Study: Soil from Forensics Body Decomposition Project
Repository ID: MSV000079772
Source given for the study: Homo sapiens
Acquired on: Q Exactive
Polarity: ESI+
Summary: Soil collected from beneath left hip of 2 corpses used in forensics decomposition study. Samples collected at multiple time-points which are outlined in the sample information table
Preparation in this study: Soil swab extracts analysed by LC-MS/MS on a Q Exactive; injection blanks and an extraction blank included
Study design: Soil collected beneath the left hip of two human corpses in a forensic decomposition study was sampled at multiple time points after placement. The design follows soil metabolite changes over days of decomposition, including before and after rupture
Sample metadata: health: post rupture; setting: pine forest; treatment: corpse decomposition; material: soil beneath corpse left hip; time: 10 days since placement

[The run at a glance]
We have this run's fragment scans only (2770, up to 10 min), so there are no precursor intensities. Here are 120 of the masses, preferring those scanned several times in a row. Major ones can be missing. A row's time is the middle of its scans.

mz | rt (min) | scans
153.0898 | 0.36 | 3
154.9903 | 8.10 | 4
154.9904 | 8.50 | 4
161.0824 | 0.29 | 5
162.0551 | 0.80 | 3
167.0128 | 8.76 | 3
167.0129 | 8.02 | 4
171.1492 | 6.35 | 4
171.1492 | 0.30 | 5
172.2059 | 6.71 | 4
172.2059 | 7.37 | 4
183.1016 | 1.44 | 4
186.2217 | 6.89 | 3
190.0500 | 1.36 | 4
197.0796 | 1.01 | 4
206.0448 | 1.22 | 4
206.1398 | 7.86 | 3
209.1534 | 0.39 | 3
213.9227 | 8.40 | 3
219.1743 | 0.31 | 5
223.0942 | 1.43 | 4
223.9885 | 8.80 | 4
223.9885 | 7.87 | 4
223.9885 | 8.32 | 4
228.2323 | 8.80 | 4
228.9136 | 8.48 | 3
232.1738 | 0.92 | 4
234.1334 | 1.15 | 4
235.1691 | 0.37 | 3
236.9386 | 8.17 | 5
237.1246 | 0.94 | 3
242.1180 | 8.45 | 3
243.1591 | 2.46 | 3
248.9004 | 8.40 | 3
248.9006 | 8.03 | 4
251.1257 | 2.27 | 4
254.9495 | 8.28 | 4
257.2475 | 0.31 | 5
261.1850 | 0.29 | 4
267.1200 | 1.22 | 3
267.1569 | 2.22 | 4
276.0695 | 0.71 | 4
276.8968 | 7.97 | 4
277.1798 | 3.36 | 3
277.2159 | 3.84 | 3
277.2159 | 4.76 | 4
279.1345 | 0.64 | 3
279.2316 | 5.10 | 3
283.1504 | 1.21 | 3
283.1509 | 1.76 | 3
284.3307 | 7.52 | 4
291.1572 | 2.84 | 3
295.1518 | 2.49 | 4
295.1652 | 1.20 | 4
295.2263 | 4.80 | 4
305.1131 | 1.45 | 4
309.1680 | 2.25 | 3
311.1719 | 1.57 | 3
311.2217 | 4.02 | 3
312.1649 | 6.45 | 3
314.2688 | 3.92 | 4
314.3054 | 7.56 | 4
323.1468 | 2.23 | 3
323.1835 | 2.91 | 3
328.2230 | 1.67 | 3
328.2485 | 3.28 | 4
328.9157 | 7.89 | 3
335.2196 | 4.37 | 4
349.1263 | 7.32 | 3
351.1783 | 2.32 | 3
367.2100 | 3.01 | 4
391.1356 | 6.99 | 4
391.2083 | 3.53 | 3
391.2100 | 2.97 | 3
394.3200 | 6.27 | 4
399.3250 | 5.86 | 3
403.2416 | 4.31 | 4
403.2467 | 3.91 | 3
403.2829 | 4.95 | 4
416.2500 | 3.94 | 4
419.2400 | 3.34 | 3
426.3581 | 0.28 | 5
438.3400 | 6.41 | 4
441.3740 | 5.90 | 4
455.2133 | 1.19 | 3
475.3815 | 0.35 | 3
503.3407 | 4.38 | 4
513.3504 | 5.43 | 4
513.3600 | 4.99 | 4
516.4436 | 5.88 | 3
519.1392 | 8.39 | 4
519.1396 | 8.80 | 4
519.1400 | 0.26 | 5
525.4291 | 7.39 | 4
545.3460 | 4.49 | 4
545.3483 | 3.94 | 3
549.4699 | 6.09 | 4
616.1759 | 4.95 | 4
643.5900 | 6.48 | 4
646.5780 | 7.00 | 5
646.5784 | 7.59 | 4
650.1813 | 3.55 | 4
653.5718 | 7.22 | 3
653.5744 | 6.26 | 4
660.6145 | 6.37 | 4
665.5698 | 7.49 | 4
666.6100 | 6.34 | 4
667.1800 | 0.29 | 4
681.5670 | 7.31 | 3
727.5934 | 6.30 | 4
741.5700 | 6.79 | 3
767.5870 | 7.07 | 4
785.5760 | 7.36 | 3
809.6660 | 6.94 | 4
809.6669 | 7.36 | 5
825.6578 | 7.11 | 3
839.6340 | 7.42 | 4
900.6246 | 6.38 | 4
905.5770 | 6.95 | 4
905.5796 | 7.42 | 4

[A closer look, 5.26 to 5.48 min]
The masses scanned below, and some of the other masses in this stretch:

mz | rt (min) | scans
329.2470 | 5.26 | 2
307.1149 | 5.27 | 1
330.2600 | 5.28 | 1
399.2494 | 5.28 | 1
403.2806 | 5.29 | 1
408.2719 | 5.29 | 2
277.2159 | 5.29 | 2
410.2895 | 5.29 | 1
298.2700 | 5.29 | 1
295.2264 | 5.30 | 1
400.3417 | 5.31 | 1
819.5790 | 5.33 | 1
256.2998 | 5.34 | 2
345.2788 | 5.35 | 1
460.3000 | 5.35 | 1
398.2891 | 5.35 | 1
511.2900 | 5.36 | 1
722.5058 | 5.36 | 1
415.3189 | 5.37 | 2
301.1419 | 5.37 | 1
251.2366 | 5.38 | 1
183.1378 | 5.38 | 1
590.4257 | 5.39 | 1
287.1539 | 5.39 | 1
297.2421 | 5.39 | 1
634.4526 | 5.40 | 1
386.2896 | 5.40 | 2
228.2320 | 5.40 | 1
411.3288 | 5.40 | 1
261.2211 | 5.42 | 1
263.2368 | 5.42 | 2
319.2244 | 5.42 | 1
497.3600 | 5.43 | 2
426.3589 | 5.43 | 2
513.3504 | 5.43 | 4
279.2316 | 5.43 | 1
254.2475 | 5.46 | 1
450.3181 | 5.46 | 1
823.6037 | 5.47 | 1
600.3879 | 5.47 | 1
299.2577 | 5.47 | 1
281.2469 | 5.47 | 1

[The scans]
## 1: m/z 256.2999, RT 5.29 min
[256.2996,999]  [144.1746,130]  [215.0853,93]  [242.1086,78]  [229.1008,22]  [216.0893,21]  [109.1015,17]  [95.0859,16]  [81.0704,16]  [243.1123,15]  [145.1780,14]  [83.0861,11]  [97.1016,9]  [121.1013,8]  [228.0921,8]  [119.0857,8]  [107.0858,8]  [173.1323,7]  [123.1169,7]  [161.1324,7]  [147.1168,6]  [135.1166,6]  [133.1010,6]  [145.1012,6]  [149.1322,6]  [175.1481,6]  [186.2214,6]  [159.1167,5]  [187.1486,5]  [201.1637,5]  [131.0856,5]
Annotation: Ion formula C17H38N+; adduct and structure open. This scan alone may not settle the call.

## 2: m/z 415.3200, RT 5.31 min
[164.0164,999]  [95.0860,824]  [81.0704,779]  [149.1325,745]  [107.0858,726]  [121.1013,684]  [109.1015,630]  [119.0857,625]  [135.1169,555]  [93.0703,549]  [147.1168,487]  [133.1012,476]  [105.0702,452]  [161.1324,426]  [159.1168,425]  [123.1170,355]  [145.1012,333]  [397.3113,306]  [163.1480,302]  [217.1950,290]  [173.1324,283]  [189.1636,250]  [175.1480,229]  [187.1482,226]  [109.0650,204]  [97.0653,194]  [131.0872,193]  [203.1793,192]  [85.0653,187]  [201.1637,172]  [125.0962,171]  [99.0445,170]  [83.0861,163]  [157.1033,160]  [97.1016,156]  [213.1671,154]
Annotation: Ion formula C27H43O3+; adduct and structure open.
Fragment ions:
  81.0704 C6H9+
  83.0861 C6H11+
  85.0653 C5H9O+
  93.0703 C7H9+
  95.0860 C7H11+
  97.0653 C6H9O+
  97.1016 C7H13+
  99.0445 C5H7O2+
  105.0702 C8H9+
  107.0858 C8H11+
  109.0650 C7H9O+
  109.1015 C8H13+
  119.0857 C9H11+
  123.1170 C9H15+
  125.0962 C8H13O+
  149.1325 C11H17+
  161.1324 C12H17+
  163.1480 C12H19+
  173.1324 C13H17+
  175.1480 C13H19+
  187.1482 C14H19+
  189.1636 C14H21+
  201.1637 C15H21+
  203.1793 C15H23+
  217.1950 C16H25+ (loss of C11H18O3)
  397.3113 C27H41O2+ (loss of H2O)

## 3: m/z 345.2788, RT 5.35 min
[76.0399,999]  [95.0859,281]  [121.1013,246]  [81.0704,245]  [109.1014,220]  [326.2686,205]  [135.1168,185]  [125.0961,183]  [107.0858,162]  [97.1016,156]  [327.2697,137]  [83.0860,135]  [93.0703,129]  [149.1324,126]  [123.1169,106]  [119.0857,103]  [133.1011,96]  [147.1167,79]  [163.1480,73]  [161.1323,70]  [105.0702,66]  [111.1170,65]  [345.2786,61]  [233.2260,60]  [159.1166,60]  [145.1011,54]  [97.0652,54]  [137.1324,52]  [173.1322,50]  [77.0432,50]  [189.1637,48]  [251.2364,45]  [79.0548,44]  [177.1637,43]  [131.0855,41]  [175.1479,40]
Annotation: Ion formula probably C23H37O2+. This spectrum alone may not be enough to confirm it.
Fragment ions:
  79.0548 C6H7+
  81.0704 C6H9+
  83.0860 C6H11+
  93.0703 C7H9+
  95.0859 C7H11+
  97.0652 C6H9O+
  97.1016 C7H13+
  105.0702 C8H9+
  107.0858 C8H11+
  109.1014 C8H13+
  111.1170 C8H15+
  119.0857 C9H11+
  123.1169 C9H15+
  125.0961 C8H13O+
  131.0855 C10H11+
  137.1324 C10H17+
  149.1324 C11H17+ (loss of C12H20O2)
  161.1323 C12H17+ (loss of C11H20O2)
  163.1480 C12H19+ (loss of C11H18O2)
  173.1322 C13H17+ (loss of C10H20O2)
  177.1637 C13H21+ (loss of C10H16O2)
  189.1637 C14H21+ (loss of C9H16O2)
  233.2260 C17H29+ (loss of C6H8O2)
  251.2364 C17H31O+ (loss of C6H6O)
  327.2697 C23H35O+ (loss of H2O)
  345.2786 C23H37O2+ (precursor)

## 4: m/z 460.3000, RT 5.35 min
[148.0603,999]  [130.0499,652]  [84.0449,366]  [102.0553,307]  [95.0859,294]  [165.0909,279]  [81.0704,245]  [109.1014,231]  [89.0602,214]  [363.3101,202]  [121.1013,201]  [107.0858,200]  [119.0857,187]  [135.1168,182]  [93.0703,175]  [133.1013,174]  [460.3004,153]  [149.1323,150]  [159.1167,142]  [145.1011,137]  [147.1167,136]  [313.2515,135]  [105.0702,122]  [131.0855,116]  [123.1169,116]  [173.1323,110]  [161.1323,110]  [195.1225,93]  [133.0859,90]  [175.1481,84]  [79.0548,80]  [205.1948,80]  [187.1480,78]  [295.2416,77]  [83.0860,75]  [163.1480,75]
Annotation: Fragments with one fitting formula: 173.1323 C13H17+, 163.1480 C12H19+, 161.1323 C12H17+, 149.1323 C11H17+, 131.0855 C10H11+, 130.0499 C5H8NO3+, 123.1169 C9H15+, 119.0857 C9H11+, 109.1014 C8H13+, 107.0858 C8H11+, 105.0702 C8H9+, 102.0553 C4H8NO2+, 95.0859 C7H11+, 93.0703 C7H9+, 89.0602 C4H9O2+, 84.0449 C4H6NO+, 83.0860 C6H11+, 81.0704 C6H9+, 79.0548 C6H7+. Commonly read as 89.0602 (polyethylene glycol unit), 84.0449 (glutamate or glutamine fragment), though other structures fit. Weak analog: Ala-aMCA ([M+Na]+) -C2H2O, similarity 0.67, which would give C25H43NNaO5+.

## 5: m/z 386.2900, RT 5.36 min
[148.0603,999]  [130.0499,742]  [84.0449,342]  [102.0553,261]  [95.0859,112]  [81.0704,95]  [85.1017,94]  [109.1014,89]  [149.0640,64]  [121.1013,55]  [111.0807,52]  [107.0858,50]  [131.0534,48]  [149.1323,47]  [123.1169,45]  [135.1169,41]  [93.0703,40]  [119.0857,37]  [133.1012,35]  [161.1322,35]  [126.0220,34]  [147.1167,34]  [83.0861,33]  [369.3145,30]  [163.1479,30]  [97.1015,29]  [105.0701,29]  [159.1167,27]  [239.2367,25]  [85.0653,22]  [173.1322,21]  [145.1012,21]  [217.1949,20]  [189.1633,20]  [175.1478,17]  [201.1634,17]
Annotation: [M+H]+ of C21H39NO5; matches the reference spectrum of CCCCCCCCCCCCCCCC(=O)NC(CCC(=O)O)C(=O)O. Chain isomers are possible.
Fragment ions:
  81.0704 C6H9+
  83.0861 C6H11+
  84.0449 C4H6NO+
  85.1017 C6H13+
  95.0859 C7H11+
  97.1015 C7H13+
  102.0553 C4H8NO2+
  109.1014 C8H13+
  123.1169 C9H15+
  130.0499 C5H8NO3+
  148.0603 C5H10NO4+
  239.2367 C16H31O+ (loss of C5H9NO4)

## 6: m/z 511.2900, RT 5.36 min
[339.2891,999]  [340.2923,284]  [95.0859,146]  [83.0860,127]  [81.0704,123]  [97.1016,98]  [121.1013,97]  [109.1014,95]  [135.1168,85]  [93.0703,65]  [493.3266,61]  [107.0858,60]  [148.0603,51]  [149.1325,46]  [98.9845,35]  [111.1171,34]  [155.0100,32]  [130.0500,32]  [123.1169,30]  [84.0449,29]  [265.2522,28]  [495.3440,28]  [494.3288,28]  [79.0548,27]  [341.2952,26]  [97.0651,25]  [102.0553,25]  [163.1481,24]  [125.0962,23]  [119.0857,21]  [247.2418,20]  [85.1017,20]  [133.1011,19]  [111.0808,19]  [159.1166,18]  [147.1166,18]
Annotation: Fragments with one fitting formula: 109.1014 C8H13+, 107.0858 C8H11+, 97.1016 C7H13+, 95.0859 C7H11+, 93.0703 C7H9+, 83.0860 C6H11+, 81.0704 C6H9+.

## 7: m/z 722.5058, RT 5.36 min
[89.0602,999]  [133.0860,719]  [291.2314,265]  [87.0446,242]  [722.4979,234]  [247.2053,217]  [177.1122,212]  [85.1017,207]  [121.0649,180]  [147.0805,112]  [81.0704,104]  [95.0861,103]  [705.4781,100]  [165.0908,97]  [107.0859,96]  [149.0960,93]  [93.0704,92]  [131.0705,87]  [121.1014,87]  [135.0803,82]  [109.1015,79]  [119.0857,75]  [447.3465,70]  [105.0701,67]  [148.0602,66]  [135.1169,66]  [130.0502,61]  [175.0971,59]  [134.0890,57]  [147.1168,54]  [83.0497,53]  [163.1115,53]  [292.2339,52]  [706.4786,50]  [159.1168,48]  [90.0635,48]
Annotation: [M+NH4]+ of C37H68O12; a weak lead is CCCCCCCCCc1ccc(OCCOCCOCCOCCOCCOCCOCCOCCOCCOCCOCCO)cc1 or something close to it. Likely class: Phenol ethers.
Fragment ions:
  81.0704 C6H9+
  83.0497 C5H7O+
  85.1017 C6H13+
  87.0446 C4H7O2+
  89.0602 C4H9O2+
  93.0704 C7H9+
  95.0861 C7H11+
  105.0701 C8H9+
  107.0859 C8H11+
  109.1015 C8H13+
  119.0857 C9H11+
  121.0649 C8H9O+
  131.0705 C6H11O3+
  135.0803 C9H11O+
  147.0805 C10H11O+
  149.0960 C10H13O+
  163.1115 C11H15O+
  165.0908 C10H13O2+
  175.0971 C8H15O4+
  177.1122 C8H17O4+
  247.2053 C17H27O+
  291.2314 C19H31O2+
  705.4781 C37H69O12+ (loss of NH3)
  722.4979 C37H72NO12+ (precursor)
Candidates for C37H68O12 [M+NH4]+, with the chance of each:
  CCCCCCCCCc1ccc(OCCOCCOCCOCCOCCOCCOCCOCCOCCOCCOCCO)cc1: 0.34
  CCCCCCC(C)(C)c1ccc(OCCOCCOCCOCCOCCOCCOCCOCCOCCOCCOCCO)cc1: 0.09
  CCC(C)CCC(CC)c1ccc(OCCOCCOCCOCCOCCOCCOCCOCCOCCOCCOCCO)cc1: 0.04
  something else: 0.53

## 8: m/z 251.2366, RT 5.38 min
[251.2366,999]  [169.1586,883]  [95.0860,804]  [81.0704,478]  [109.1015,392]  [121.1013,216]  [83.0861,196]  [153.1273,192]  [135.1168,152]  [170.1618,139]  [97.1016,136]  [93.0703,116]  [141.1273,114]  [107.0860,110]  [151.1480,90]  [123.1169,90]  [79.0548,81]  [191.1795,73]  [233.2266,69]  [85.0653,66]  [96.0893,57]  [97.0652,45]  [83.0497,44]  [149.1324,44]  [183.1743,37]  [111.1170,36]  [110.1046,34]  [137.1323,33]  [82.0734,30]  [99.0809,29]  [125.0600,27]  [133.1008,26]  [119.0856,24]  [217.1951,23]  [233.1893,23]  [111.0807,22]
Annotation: Ion formula C17H31O+; adduct and structure open.
Fragment ions:
  79.0548 C6H7+ (loss of C11H24O)
  81.0704 C6H9+ (loss of C11H22O)
  83.0497 C5H7O+ (loss of C12H24)
  83.0861 C6H11+ (loss of C11H20O)
  85.0653 C5H9O+ (loss of C12H22)
  93.0703 C7H9+ (loss of C10H22O)
  95.0860 C7H11+ (loss of C10H20O)
  97.0652 C6H9O+ (loss of C11H22)
  97.1016 C7H13+ (loss of C10H18O)
  107.0860 C8H11+ (loss of C9H20O)
  109.1015 C8H13+ (loss of C9H18O)
  111.1170 C8H15+ (loss of C9H16O)
  123.1169 C9H15+ (loss of C8H16O)
  141.1273 C9H17O+ (loss of C8H14)
  149.1324 C11H17+ (loss of C6H14O)
  151.1480 C11H19+ (loss of C6H12O)
  153.1273 C10H17O+ (loss of C7H14)
  169.1586 C11H21O+ (loss of C6H10)
  183.1743 C12H23O+ (loss of C5H8)
  191.1795 C14H23+ (loss of C3H8O)
  233.2266 C17H29+ (loss of H2O)
  251.2366 C17H31O+ (precursor)

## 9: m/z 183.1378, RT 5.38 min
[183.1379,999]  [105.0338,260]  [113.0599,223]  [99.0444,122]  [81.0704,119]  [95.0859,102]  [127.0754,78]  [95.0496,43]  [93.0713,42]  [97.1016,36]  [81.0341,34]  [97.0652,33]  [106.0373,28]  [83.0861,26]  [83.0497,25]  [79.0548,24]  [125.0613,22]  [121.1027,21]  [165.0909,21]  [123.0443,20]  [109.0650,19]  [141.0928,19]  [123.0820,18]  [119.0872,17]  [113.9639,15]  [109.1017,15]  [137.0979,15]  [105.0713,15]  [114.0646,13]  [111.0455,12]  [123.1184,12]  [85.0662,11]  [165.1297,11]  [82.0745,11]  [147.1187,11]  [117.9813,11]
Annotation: Likely formula C11H18O2 ([M+H]+, ion C11H19O2+).
Fragment ions:
  79.0548 C6H7+ (loss of C5H12O2)
  81.0341 C5H5O+ (loss of C6H14O)
  81.0704 C6H9+ (loss of C5H10O2)
  83.0497 C5H7O+ (loss of C6H12O)
  83.0861 C6H11+ (loss of C5H8O2)
  95.0496 C6H7O+ (loss of C5H12O)
  95.0859 C7H11+ (loss of C4H8O2)
  97.0652 C6H9O+ (loss of C5H10O)
  97.1016 C7H13+ (loss of C4H6O2)
  99.0444 C5H7O2+ (loss of C6H12)
  109.0650 C7H9O+ (loss of C4H10O)
  109.1017 C8H13+ (loss of C3H6O2)
  113.0599 C6H9O2+ (loss of C5H10)
  127.0754 C7H11O2+ (loss of C4H8)
  183.1379 C11H19O2+ (precursor)

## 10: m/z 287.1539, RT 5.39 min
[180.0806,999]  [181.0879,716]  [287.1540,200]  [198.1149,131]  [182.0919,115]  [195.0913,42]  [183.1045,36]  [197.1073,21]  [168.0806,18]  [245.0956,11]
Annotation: Likely formula C20H18N2 ([M+H]+, ion C20H19N2+).
Fragment ions:
  180.0806 C13H10N+ (loss of C7H9N)
  181.0879 C13H11N+•
  195.0913 C13H11N2+ (loss of C7H8)
  198.1149 C13H14N2+•
  287.1540 C20H19N2+ (precursor)

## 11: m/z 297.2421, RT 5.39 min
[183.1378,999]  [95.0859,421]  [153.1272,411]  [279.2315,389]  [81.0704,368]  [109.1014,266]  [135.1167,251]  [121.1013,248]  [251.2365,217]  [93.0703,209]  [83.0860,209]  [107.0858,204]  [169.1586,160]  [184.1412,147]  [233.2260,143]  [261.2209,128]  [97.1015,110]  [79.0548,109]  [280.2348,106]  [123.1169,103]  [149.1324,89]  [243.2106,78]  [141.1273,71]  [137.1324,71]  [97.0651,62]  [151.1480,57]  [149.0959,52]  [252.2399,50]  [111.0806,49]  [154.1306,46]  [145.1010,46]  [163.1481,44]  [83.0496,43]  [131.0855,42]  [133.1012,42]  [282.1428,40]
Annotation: Ion formula C18H33O3+; adduct and structure open.
Fragment ions:
  79.0548 C6H7+
  81.0704 C6H9+
  83.0496 C5H7O+
  83.0860 C6H11+
  93.0703 C7H9+
  95.0859 C7H11+
  97.0651 C6H9O+
  97.1015 C7H13+
  107.0858 C8H11+ (loss of C10H22O3)
  109.1014 C8H13+ (loss of C10H20O3)
  111.0806 C7H11O+ (loss of C11H22O2)
  123.1169 C9H15+ (loss of C9H18O3)
  131.0855 C10H11+
  137.1324 C10H17+ (loss of C8H16O3)
  141.1273 C9H17O+ (loss of C9H16O2)
  149.0959 C10H13O+
  149.1324 C11H17+ (loss of C7H16O3)
  151.1480 C11H19+ (loss of C7H14O3)
  153.1272 C10H17O+ (loss of C8H16O2)
  163.1481 C12H19+ (loss of C6H14O3)
  169.1586 C11H21O+ (loss of C7H12O2)
  183.1378 C11H19O2+ (loss of C7H14O)
  233.2260 C17H29+ (loss of CH2O2 + H2O)
  243.2106 C18H27+ (loss of 3 H2O)
  251.2365 C17H31O+ (loss of CH2O2)
  261.2209 C18H29O+ (loss of 2 H2O)
  279.2315 C18H31O2+ (loss of H2O)

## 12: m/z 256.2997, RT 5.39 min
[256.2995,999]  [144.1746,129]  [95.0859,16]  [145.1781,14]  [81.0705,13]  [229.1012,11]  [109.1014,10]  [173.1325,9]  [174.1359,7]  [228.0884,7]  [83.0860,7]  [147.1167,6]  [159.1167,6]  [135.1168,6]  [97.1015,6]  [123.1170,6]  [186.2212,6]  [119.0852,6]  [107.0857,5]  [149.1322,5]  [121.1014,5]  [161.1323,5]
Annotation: Ion formula C17H38N+; adduct and structure open. Likely class: Organonitrogen compounds.
Fragment ions:
  83.0860 C6H11+
  97.1015 C7H13+
  144.1746 C9H22N+ (loss of C8H16)
  186.2212 C12H28N+ (loss of C5H10)
  256.2995 C17H38N+ (precursor)

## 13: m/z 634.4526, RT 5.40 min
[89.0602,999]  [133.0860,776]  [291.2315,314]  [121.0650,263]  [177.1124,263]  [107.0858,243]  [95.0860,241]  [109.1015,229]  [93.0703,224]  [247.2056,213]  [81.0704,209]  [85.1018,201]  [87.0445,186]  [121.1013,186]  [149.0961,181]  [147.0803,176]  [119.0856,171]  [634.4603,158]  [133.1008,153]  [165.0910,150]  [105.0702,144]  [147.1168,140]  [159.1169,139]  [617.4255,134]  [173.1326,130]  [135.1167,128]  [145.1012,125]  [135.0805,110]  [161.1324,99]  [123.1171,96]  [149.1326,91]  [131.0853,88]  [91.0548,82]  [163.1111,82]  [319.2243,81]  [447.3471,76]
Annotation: [M+NH4]+ of C33H60O10; best candidate, uncertain: Nonoxynol-9, CCCCCCCCCc1ccc(OCCOCCOCCOCCOCCOCCOCCOCCOCCO)cc1. This scan alone may not settle the call.
Fragment ions:
  81.0704 C6H9+
  85.1018 C6H13+
  87.0445 C4H7O2+
  89.0602 C4H9O2+
  91.0548 C7H7+
  93.0703 C7H9+
  95.0860 C7H11+
  105.0702 C8H9+
  107.0858 C8H11+
  109.1015 C8H13+
  119.0856 C9H11+
  121.0650 C8H9O+
  123.1171 C9H15+
  131.0853 C10H11+
  135.0805 C9H11O+
  147.0803 C10H11O+
  149.0961 C10H13O+
  149.1326 C11H17+
  161.1324 C12H17+
  163.1111 C11H15O+
  165.0910 C10H13O2+
  173.1326 C13H17+
  177.1124 C8H17O4+
  247.2056 C17H27O+
  291.2315 C19H31O2+
  617.4255 C33H61O10+ (loss of NH3)
  634.4603 C33H64NO10+ (precursor)
Candidates for C33H60O10 [M+NH4]+, with the chance of each:
  Nonoxynol-9, CCCCCCCCCc1ccc(OCCOCCOCCOCCOCCOCCOCCOCCOCCO)cc1: 0.70
  something else: 0.30

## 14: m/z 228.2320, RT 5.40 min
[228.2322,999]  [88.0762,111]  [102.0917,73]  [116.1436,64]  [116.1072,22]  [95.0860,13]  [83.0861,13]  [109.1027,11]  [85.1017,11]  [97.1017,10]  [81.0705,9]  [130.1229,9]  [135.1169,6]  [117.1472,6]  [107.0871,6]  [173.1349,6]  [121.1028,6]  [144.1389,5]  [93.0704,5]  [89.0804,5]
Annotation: Likely formula C14H29NO ([M+H]+, ion C14H30NO+).
Fragment ions:
  81.0705 C6H9+
  83.0861 C6H11+ (loss of C8H19NO)
  85.1017 C6H13+ (loss of C8H17NO)
  88.0762 C4H10NO+ (loss of C10H20)
  93.0704 C7H9+
  95.0860 C7H11+
  97.1017 C7H13+ (loss of C7H17NO)
  102.0917 C5H12NO+ (loss of C9H18)
  116.1072 C6H14NO+ (loss of C8H16)
  116.1436 C7H18N+ (loss of C7H12O)
  130.1229 C7H16NO+ (loss of C7H14)
  144.1389 C8H18NO+ (loss of C6H12)
  228.2322 C14H30NO+ (precursor)
Candidates for C14H29NO [M+H]+, with the chance of each:
  Tetradecanamide, CCCCCCCCCCCCCC(N)=O: 0.28
  something else: 0.72

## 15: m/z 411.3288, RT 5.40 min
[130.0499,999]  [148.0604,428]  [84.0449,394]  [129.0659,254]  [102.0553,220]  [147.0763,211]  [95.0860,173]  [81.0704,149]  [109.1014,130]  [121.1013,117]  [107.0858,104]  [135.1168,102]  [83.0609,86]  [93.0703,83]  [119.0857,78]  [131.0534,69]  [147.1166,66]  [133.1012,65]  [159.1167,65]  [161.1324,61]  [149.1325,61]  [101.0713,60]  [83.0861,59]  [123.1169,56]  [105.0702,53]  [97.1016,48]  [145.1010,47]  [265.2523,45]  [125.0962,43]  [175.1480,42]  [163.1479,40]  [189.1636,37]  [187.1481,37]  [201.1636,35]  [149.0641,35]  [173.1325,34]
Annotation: Fragments with one fitting formula: 161.1324 C12H17+, 149.1325 C11H17+, 147.0763 C5H11N2O3+, 130.0499 C5H8NO3+, 129.0659 C5H9N2O2+, 123.1169 C9H15+, 119.0857 C9H11+, 109.1014 C8H13+, 107.0858 C8H11+, 105.0702 C8H9+, 102.0553 C4H8NO2+, 101.0713 C4H9N2O+, 95.0860 C7H11+, 93.0703 C7H9+, 84.0449 C4H6NO+, 83.0861 C6H11+, 83.0609 C4H7N2+, 81.0704 C6H9+. Commonly read as 84.0449 (glutamate or glutamine fragment), though other structures fit.

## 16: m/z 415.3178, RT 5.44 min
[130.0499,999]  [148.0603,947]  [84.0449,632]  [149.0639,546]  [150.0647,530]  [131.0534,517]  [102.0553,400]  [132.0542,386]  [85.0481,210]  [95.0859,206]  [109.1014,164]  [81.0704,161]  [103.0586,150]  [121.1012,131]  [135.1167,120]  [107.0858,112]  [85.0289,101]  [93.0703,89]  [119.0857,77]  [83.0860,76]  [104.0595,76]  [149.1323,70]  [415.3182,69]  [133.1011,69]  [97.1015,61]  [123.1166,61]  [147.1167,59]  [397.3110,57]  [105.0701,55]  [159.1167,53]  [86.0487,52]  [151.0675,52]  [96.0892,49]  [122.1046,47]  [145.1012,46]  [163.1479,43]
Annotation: Ion formula probably C27H43O3+. This scan alone may not settle the call. Much of the strong signal is not assigned to this ion.

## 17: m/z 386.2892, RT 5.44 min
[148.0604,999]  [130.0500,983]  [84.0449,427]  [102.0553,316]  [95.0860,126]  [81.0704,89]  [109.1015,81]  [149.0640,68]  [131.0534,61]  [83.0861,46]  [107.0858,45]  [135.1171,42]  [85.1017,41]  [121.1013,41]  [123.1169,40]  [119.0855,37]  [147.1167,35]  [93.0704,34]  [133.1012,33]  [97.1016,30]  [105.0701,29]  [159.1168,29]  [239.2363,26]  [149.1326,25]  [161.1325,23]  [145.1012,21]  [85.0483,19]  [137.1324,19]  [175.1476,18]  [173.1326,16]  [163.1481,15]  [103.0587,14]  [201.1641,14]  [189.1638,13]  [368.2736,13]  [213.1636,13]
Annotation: Level 2: C21H39NO5 | [M+H]+ | CCCCCCCCCCCCCCCC(=O)NC(CCC(=O)O)C(=O)O Branching and double-bond position are not determined by this spectrum.
Fragment ions:
  81.0704 C6H9+
  83.0861 C6H11+
  84.0449 C4H6NO+
  85.1017 C6H13+
  95.0860 C7H11+
  97.1016 C7H13+
  102.0553 C4H8NO2+
  109.1015 C8H13+
  123.1169 C9H15+
  130.0500 C5H8NO3+
  137.1324 C10H17+
  148.0604 C5H10NO4+
  239.2363 C16H31O+ (loss of C5H9NO4)

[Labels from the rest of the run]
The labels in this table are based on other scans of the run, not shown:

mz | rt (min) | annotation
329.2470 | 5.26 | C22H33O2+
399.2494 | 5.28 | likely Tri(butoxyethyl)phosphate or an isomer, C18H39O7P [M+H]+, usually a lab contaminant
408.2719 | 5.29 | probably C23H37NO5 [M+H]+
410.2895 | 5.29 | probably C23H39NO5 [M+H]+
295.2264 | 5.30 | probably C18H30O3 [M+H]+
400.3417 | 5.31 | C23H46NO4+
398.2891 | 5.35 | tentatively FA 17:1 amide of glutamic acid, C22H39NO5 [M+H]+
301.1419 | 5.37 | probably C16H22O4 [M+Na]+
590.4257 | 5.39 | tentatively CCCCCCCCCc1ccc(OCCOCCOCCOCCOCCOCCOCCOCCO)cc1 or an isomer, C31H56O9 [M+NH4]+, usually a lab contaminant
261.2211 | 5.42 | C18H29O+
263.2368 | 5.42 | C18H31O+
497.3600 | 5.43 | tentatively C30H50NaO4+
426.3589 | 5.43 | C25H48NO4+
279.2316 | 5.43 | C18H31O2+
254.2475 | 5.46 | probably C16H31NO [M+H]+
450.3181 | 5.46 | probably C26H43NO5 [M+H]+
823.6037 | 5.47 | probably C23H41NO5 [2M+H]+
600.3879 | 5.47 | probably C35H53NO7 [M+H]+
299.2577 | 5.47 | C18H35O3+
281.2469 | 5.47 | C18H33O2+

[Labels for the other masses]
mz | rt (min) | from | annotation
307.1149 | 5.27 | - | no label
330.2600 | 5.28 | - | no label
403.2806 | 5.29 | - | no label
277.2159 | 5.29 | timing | probably [M+H-H2O]+ of the molecule that gives 295.2264 (C18H30O3)
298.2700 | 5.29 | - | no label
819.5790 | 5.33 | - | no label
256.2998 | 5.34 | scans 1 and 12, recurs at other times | probably C17H38N+ (perhaps background, or a peak's tail)
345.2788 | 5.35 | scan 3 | tentatively C23H37O2+
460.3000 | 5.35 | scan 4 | no label
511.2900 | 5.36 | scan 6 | no label
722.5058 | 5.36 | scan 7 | tentatively CCCCCCCCCc1ccc(OCCOCCOCCOCCOCCOCCOCCOCCOCCOCCOCCO)cc1 or an isomer, C37H68O12 [M+NH4]+, usually a lab contaminant
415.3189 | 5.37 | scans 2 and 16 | C27H43O3+
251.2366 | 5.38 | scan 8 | C17H31O+
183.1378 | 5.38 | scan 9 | probably C11H18O2 [M+H]+
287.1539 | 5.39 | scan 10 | probably C20H18N2 [M+H]+
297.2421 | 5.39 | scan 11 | C18H33O3+
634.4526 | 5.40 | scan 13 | tentatively Nonoxynol-9, C33H60O10 [M+NH4]+, usually a lab contaminant
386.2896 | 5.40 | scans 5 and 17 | putatively CCCCCCCCCCCCCCCC(=O)NC(CCC(=O)O)C(=O)O or an isomer, C21H39NO5 [M+H]+
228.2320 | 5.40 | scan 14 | probably C14H29NO [M+H]+
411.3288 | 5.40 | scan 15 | no label
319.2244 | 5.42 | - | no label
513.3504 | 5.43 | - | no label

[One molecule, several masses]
- At 5.30 min, 2 masses probably come from one molecule, C18H30O3: 295.2264 [M+H]+ and 277.2159 [M+H-H2O]+.